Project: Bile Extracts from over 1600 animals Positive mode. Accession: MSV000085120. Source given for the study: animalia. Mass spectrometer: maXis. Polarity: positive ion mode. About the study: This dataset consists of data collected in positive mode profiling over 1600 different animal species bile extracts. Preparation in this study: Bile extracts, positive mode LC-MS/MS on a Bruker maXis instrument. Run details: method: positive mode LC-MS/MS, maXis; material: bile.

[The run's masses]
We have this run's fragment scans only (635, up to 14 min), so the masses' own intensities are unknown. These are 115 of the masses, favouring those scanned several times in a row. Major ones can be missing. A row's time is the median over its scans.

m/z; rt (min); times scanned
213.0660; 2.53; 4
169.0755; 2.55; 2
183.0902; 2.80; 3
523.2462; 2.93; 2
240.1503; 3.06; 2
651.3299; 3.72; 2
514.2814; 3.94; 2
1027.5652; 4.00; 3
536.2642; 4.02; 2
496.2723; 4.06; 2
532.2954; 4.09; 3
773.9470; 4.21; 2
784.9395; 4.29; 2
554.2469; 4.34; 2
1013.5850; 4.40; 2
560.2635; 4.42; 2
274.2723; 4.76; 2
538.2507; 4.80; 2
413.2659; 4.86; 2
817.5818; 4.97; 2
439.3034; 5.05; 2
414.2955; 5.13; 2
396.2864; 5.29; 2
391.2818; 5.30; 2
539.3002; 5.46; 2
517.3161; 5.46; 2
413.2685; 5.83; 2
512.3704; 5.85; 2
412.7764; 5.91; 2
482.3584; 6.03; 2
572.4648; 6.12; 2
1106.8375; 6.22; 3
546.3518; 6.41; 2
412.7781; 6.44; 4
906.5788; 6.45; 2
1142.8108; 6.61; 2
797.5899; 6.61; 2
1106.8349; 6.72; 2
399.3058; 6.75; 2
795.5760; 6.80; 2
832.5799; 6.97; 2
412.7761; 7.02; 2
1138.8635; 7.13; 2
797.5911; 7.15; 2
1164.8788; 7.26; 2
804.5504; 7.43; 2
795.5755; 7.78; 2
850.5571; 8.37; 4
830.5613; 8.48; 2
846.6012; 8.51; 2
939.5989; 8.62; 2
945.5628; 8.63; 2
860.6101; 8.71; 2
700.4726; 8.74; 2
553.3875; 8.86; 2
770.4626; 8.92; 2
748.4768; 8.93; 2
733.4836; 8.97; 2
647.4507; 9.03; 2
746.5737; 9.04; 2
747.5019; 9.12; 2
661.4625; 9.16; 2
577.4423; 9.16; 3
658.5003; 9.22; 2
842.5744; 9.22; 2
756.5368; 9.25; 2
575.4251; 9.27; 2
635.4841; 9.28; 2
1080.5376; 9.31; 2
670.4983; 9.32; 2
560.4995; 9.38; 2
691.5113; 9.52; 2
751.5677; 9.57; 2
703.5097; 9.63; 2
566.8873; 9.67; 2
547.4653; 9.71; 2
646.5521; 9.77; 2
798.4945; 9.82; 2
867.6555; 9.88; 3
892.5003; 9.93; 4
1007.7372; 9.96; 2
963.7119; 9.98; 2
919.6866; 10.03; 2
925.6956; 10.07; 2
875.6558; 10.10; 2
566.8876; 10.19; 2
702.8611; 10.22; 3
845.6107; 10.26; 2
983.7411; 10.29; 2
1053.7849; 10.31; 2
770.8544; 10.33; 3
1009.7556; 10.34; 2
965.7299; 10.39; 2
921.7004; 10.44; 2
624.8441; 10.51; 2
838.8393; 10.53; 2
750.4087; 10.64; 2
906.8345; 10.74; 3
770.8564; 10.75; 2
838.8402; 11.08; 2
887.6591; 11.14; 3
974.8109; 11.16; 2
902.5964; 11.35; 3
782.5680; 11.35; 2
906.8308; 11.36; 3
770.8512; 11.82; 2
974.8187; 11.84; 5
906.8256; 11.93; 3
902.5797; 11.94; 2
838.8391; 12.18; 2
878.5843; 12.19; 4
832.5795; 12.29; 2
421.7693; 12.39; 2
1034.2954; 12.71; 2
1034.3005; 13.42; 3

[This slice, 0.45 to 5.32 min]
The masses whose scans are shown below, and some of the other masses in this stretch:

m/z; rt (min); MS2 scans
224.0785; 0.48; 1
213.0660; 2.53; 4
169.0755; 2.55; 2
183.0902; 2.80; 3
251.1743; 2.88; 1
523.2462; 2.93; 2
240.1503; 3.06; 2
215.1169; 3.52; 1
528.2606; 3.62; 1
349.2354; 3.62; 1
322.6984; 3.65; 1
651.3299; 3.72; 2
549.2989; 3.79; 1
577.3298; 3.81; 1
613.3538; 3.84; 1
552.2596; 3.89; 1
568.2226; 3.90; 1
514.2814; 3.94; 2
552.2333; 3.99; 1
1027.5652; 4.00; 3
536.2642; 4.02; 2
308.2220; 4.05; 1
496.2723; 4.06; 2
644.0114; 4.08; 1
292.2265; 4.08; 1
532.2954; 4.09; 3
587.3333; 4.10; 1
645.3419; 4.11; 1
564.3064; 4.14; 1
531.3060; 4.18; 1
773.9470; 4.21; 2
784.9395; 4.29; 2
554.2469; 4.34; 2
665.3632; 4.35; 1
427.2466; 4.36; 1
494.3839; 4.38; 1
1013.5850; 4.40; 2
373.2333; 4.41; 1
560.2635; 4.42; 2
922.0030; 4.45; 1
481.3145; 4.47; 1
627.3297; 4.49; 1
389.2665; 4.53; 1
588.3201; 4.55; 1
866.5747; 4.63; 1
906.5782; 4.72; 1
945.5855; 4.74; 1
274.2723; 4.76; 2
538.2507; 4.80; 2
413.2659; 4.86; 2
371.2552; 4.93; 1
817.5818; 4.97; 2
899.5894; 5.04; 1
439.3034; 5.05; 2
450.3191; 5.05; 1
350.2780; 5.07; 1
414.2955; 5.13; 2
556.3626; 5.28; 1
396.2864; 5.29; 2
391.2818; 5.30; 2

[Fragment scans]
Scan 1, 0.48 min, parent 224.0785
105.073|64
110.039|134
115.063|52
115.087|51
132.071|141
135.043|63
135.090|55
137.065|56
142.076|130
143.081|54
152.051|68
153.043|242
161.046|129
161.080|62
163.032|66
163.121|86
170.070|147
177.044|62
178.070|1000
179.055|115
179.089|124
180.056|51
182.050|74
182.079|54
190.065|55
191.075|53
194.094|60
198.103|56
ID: C8H10N5O3+; most likely C8H9N5O3 as [M+H]+. No structure assigned.

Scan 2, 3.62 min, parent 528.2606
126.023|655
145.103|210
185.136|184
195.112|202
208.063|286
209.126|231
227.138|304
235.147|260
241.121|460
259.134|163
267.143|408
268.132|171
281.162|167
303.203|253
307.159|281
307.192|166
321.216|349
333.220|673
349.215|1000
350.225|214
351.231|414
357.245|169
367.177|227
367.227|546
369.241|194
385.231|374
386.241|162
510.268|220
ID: Tentative composition C26H42NO8S+.
Peak assignments:
- 185.136: C11H21S+
- 208.063: C7H14NO4S+
- 235.147: C18H19+
- 241.121: C16H17O2+
- 259.134: C16H19O3+
- 268.132: C17H18NO2+
- 307.159: C14H27O5S+
- 333.220: C24H29O+
- 349.215: C24H29O2+
- 351.231: C24H31O2+
- 369.241: C24H33O3+

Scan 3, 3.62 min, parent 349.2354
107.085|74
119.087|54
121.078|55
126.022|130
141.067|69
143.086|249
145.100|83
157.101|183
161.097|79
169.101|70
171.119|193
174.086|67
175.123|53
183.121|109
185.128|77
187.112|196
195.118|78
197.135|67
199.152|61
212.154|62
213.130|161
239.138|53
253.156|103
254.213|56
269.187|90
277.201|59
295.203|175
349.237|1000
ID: Composition C21H33O4+; not identified further.

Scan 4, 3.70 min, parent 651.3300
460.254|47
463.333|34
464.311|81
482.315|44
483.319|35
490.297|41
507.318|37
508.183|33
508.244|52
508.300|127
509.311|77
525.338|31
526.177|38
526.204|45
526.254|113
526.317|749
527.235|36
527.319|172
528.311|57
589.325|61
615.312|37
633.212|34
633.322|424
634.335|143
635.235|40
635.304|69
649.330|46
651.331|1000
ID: Precursor loses H2O to 633.322. Ranked ion formulas (unconfirmed): C29H51N2O14+, score 0.31.

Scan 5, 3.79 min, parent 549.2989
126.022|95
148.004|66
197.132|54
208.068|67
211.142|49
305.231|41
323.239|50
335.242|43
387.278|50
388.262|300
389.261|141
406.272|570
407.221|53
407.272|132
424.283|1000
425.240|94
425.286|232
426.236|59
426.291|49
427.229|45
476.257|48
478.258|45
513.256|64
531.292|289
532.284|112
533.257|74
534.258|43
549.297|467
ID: Precursor loses H2O to 531.292. Ranked ion formulas (unconfirmed): C29H45N2O6S+, score 0.22.

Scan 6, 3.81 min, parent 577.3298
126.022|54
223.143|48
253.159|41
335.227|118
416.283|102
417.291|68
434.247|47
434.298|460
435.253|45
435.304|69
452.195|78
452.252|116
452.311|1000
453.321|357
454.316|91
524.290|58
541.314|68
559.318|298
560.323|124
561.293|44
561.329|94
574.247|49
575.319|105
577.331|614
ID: Precursor loses H2O to 559.318. Ranked ion formulas (unconfirmed): C31H49N2O6S+, score 0.24.

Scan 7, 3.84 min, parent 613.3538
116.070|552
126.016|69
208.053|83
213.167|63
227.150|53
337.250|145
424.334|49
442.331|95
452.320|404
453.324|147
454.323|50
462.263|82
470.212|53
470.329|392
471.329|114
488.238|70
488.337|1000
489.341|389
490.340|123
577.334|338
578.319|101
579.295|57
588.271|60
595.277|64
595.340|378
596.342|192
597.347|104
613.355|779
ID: Precursor loses H2O + NH3 to 578.319, 2 H2O to 577.334. Fragments with one fitting formula: 116.070 C5H10NO2+.

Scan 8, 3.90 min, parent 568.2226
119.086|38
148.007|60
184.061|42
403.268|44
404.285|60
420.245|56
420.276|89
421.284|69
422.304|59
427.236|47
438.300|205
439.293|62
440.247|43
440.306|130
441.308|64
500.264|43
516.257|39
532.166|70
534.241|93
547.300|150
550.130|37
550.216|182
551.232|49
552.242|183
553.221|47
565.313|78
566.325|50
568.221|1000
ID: Precursor loses H2O to 550.216. Fragments with one fitting formula: 119.086 C9H11+.

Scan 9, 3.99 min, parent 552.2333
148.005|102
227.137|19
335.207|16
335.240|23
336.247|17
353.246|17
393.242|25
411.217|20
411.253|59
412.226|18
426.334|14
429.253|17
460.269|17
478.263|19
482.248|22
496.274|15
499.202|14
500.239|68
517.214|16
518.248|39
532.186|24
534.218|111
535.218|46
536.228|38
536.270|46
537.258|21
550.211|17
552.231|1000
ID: Precursor loses H2S to 518.248, C2H8NO4P to 411.217.

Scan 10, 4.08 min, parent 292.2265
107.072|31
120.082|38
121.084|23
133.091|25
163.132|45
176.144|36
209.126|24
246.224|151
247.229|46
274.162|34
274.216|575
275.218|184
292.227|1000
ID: C18H30NO2+; most likely C18H29NO2 as [M+H]+. No structure assigned. This scan alone may not settle the call.
Peak assignments:
- 120.082: C8H10N+
- 176.144: C12H18N+
- 274.216: C18H28NO+ (loss of H2O)
- 292.227: precursor

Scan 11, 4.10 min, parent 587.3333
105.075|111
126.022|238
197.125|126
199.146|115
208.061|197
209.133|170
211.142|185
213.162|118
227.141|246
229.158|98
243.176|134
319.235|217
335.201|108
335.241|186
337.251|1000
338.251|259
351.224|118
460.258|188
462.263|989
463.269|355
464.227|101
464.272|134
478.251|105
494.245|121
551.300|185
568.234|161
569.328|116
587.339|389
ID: Tentative composition C29H51N2O8S+.
Peak assignments:
- 126.022: C2H8NO3S+
- 199.146: C10H19N2O2+
- 208.061: C10H10NO4+
- 211.142: C11H19N2O2+
- 213.162: C11H21N2O2+
- 227.141: C16H19O+
- 229.158: C16H21O+
- 335.201: C15H31N2O4S+
- 464.227: C21H38NO8S+
- 478.251: C22H40NO8S+
- 569.328: C29H49N2O7S+ (loss of H2O)
- 587.339: precursor

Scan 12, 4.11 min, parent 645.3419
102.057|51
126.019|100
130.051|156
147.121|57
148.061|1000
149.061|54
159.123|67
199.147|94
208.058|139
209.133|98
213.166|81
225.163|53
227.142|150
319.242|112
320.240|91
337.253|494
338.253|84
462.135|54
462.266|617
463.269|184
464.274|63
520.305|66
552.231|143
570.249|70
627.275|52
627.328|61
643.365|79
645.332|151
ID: Fragments with one fitting formula: 126.019 C5H4NO3+. Ranked ion formulas (unconfirmed): C40H45N4O4+, score 0.12. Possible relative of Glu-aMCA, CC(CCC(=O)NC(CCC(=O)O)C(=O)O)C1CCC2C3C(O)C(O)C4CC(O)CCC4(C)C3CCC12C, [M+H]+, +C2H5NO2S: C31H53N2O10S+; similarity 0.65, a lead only.

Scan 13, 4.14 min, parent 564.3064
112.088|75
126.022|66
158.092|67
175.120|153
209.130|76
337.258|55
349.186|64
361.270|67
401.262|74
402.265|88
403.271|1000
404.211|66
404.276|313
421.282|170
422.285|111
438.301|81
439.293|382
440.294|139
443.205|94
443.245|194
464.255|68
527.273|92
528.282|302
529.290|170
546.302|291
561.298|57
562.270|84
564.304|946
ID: Ranked ion formulas (unconfirmed): C30H47NO7P+, score 0.13.

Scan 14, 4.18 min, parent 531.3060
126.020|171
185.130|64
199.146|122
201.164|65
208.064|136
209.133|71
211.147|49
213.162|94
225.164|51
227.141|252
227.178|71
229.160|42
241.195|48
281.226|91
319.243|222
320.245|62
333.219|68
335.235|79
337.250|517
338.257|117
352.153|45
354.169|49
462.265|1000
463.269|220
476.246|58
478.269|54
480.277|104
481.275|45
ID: Tentative composition C26H47N2O7S+. Another ion of the same compound would help confirm this.
Peak assignments:
- 199.146: C15H19+
- 201.164: C15H21+
- 208.064: C7H14NO4S+
- 211.147: C16H19+
- 213.162: C16H21+
- 225.164: C17H21+
- 227.141: C16H19O+
- 227.178: C17H23+
- 241.195: C18H25+
- 281.226: C21H29+
- 481.275: C25H41N2O5S+

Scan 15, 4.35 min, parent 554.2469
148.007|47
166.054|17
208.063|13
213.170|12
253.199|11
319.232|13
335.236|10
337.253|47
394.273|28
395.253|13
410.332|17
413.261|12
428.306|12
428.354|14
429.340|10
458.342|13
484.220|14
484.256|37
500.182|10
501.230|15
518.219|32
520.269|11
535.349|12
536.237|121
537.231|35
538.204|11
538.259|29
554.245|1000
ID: Tentative composition C29H36N3O8+. This scan alone may not settle the call.
Peak assignments:
- 335.236: C24H31O+
- 337.253: C24H33O+
- 394.273: C26H36NO2+
- 413.261: C28H33N2O+
- 536.237: C29H34N3O7+ (loss of H2O)
- 554.245: precursor

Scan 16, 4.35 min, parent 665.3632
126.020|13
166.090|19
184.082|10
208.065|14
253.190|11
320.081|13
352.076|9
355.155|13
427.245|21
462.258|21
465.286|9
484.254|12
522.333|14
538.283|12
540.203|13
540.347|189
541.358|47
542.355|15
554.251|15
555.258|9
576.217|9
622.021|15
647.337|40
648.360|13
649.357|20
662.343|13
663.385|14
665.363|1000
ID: Tentative composition C34H53N2O11+. Another ion of the same compound would help confirm this.
Peak assignments:
- 184.082: C5H14NO6+
- 253.190: C14H25N2O2+
- 355.155: C21H23O5+
- 465.286: C26H41O7+
- 484.254: C24H38NO9+
- 538.283: C31H40NO7+
- 665.363: precursor

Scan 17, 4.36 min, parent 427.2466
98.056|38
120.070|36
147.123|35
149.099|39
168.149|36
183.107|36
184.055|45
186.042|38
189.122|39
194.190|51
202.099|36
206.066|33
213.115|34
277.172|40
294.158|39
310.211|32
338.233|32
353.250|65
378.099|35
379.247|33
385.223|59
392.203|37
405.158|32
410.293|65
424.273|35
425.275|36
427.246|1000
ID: Tentative composition C24H36NaO5+. Another ion of the same compound would help confirm this.

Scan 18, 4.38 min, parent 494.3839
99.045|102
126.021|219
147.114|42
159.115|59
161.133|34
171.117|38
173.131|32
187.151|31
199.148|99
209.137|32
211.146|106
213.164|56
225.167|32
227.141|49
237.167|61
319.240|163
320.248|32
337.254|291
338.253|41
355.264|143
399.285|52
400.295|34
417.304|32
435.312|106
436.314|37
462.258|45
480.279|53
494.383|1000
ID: Tentative composition C29H52NO5+.

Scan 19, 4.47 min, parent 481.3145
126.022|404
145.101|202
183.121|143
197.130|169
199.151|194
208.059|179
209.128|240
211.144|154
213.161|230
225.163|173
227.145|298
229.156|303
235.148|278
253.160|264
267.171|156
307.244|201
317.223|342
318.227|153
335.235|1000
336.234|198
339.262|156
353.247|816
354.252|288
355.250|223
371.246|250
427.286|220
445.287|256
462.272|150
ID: Tentative composition C27H45O7+. Another ion of the same compound would help confirm this. Some main peaks are unassigned, so the spectrum may be mixed.

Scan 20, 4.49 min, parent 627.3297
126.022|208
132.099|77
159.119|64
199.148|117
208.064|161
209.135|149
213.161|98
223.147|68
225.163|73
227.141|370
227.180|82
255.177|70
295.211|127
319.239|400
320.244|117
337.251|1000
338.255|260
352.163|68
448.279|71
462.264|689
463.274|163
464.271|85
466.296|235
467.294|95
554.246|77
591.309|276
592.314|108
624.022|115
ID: Tentative composition C31H51N2O9S+.
Peak assignments:
- 126.022: C2H8NO3S+
- 159.119: C9H19S+
- 199.148: C15H19+
- 208.064: C7H14NO4S+
- 209.135: C13H21S+
- 213.161: C11H21N2O2+
- 225.163: C17H21+
- 227.141: C11H19N2O3+
- 227.180: C17H23+
- 255.177: C15H27OS+
- 554.246: C27H40NO9S+ (loss of C4H11N)
- 591.309: C31H47N2O7S+ (loss of 2 H2O)

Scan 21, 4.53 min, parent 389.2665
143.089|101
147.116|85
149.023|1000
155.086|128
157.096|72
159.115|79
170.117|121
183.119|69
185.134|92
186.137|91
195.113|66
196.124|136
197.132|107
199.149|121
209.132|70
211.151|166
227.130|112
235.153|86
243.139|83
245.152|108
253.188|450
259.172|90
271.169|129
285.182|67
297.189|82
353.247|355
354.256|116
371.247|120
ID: Tentative composition C24H37O4+.
Peak assignments:
- 147.116: C11H15+
- 149.023: C8H5O3+
- 155.086: C12H11+
- 197.132: C15H17+
- 199.149: C15H19+
- 209.132: C16H17+
- 243.139: C16H19O2+
- 245.152: C16H21O2+
- 271.169: C18H23O2+
- 353.247: C24H33O2+ (loss of 2 H2O)

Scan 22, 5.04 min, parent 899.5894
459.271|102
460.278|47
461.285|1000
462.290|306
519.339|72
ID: C50H84NaO12+; most likely C25H42O6 as [2M+Na]+. No structure assigned. Another ion of the same compound would help confirm this.

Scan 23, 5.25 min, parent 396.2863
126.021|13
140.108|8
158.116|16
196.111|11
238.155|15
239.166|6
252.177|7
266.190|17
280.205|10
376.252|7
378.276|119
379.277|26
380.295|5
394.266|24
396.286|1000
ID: Precursor loses H2O to 378.276. Ranked ion formulas (unconfirmed): C19H43NO5P+, score 0.66; C21H38N3O4+, score 0.27. The first would be C19H42NO5P as [M+H]+. Assuming C19H43NO5P+: peaks explained: 378.276 C19H41NO4P+, 280.205 C13H31NO3P+, 266.190 C12H29NO3P+, 238.155 C10H25NO3P+, 158.116 C8H16NO2+, 140.108 C8H14NO+.

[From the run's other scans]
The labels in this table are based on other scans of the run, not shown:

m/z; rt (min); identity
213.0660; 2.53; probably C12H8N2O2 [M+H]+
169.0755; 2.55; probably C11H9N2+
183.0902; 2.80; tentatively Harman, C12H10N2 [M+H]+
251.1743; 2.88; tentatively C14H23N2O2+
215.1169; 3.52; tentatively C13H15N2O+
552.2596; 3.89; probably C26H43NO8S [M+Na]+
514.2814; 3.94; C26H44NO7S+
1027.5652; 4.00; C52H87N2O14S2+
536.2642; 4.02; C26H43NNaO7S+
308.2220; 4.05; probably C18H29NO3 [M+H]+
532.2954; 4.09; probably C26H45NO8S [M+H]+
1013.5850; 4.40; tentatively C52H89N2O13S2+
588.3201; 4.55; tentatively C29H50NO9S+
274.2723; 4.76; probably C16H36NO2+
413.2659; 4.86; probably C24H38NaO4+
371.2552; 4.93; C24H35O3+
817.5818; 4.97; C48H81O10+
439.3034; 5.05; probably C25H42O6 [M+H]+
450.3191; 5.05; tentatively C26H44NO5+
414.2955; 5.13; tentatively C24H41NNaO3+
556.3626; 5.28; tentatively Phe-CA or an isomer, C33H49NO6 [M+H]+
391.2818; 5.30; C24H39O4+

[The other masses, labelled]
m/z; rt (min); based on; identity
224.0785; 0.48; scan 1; probably C8H9N5O3 [M+H]+
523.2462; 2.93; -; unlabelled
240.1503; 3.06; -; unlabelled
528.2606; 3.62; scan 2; tentatively C26H42NO8S+
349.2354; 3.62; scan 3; probably C21H33O4+
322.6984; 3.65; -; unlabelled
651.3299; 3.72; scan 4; unlabelled
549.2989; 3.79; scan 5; unlabelled
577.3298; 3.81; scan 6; unlabelled
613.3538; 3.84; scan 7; unlabelled
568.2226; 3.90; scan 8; unlabelled
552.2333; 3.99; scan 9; unlabelled
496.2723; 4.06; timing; probably [M+H-2H2O]+ of the molecule that gives 532.2954 (C26H45NO8S)
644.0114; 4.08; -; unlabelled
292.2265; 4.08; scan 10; probably C18H29NO2 [M+H]+
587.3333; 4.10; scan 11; tentatively C29H51N2O8S+
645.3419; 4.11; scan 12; unlabelled
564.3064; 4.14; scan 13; unlabelled
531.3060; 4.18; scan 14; tentatively C26H47N2O7S+
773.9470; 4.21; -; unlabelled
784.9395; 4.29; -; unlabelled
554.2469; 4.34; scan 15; tentatively C29H36N3O8+
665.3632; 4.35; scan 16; tentatively C34H53N2O11+
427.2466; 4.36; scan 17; tentatively C24H36NaO5+
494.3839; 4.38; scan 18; tentatively C29H52NO5+
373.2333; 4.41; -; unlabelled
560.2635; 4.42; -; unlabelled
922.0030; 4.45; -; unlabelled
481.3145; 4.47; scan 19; tentatively C27H45O7+ (the spectrum may be mixed)
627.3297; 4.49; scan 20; tentatively C31H51N2O9S+
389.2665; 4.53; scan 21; tentatively C24H37O4+
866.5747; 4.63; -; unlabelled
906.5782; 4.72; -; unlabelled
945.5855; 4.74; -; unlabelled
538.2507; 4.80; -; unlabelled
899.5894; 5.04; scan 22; probably C25H42O6 [2M+Na]+
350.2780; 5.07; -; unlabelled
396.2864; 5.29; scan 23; unlabelled

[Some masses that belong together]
- At 4.09 min, 2 masses probably come from one molecule, C26H45NO8S: 532.2954 [M+H]+ and 496.2723 [M+H-2H2O]+.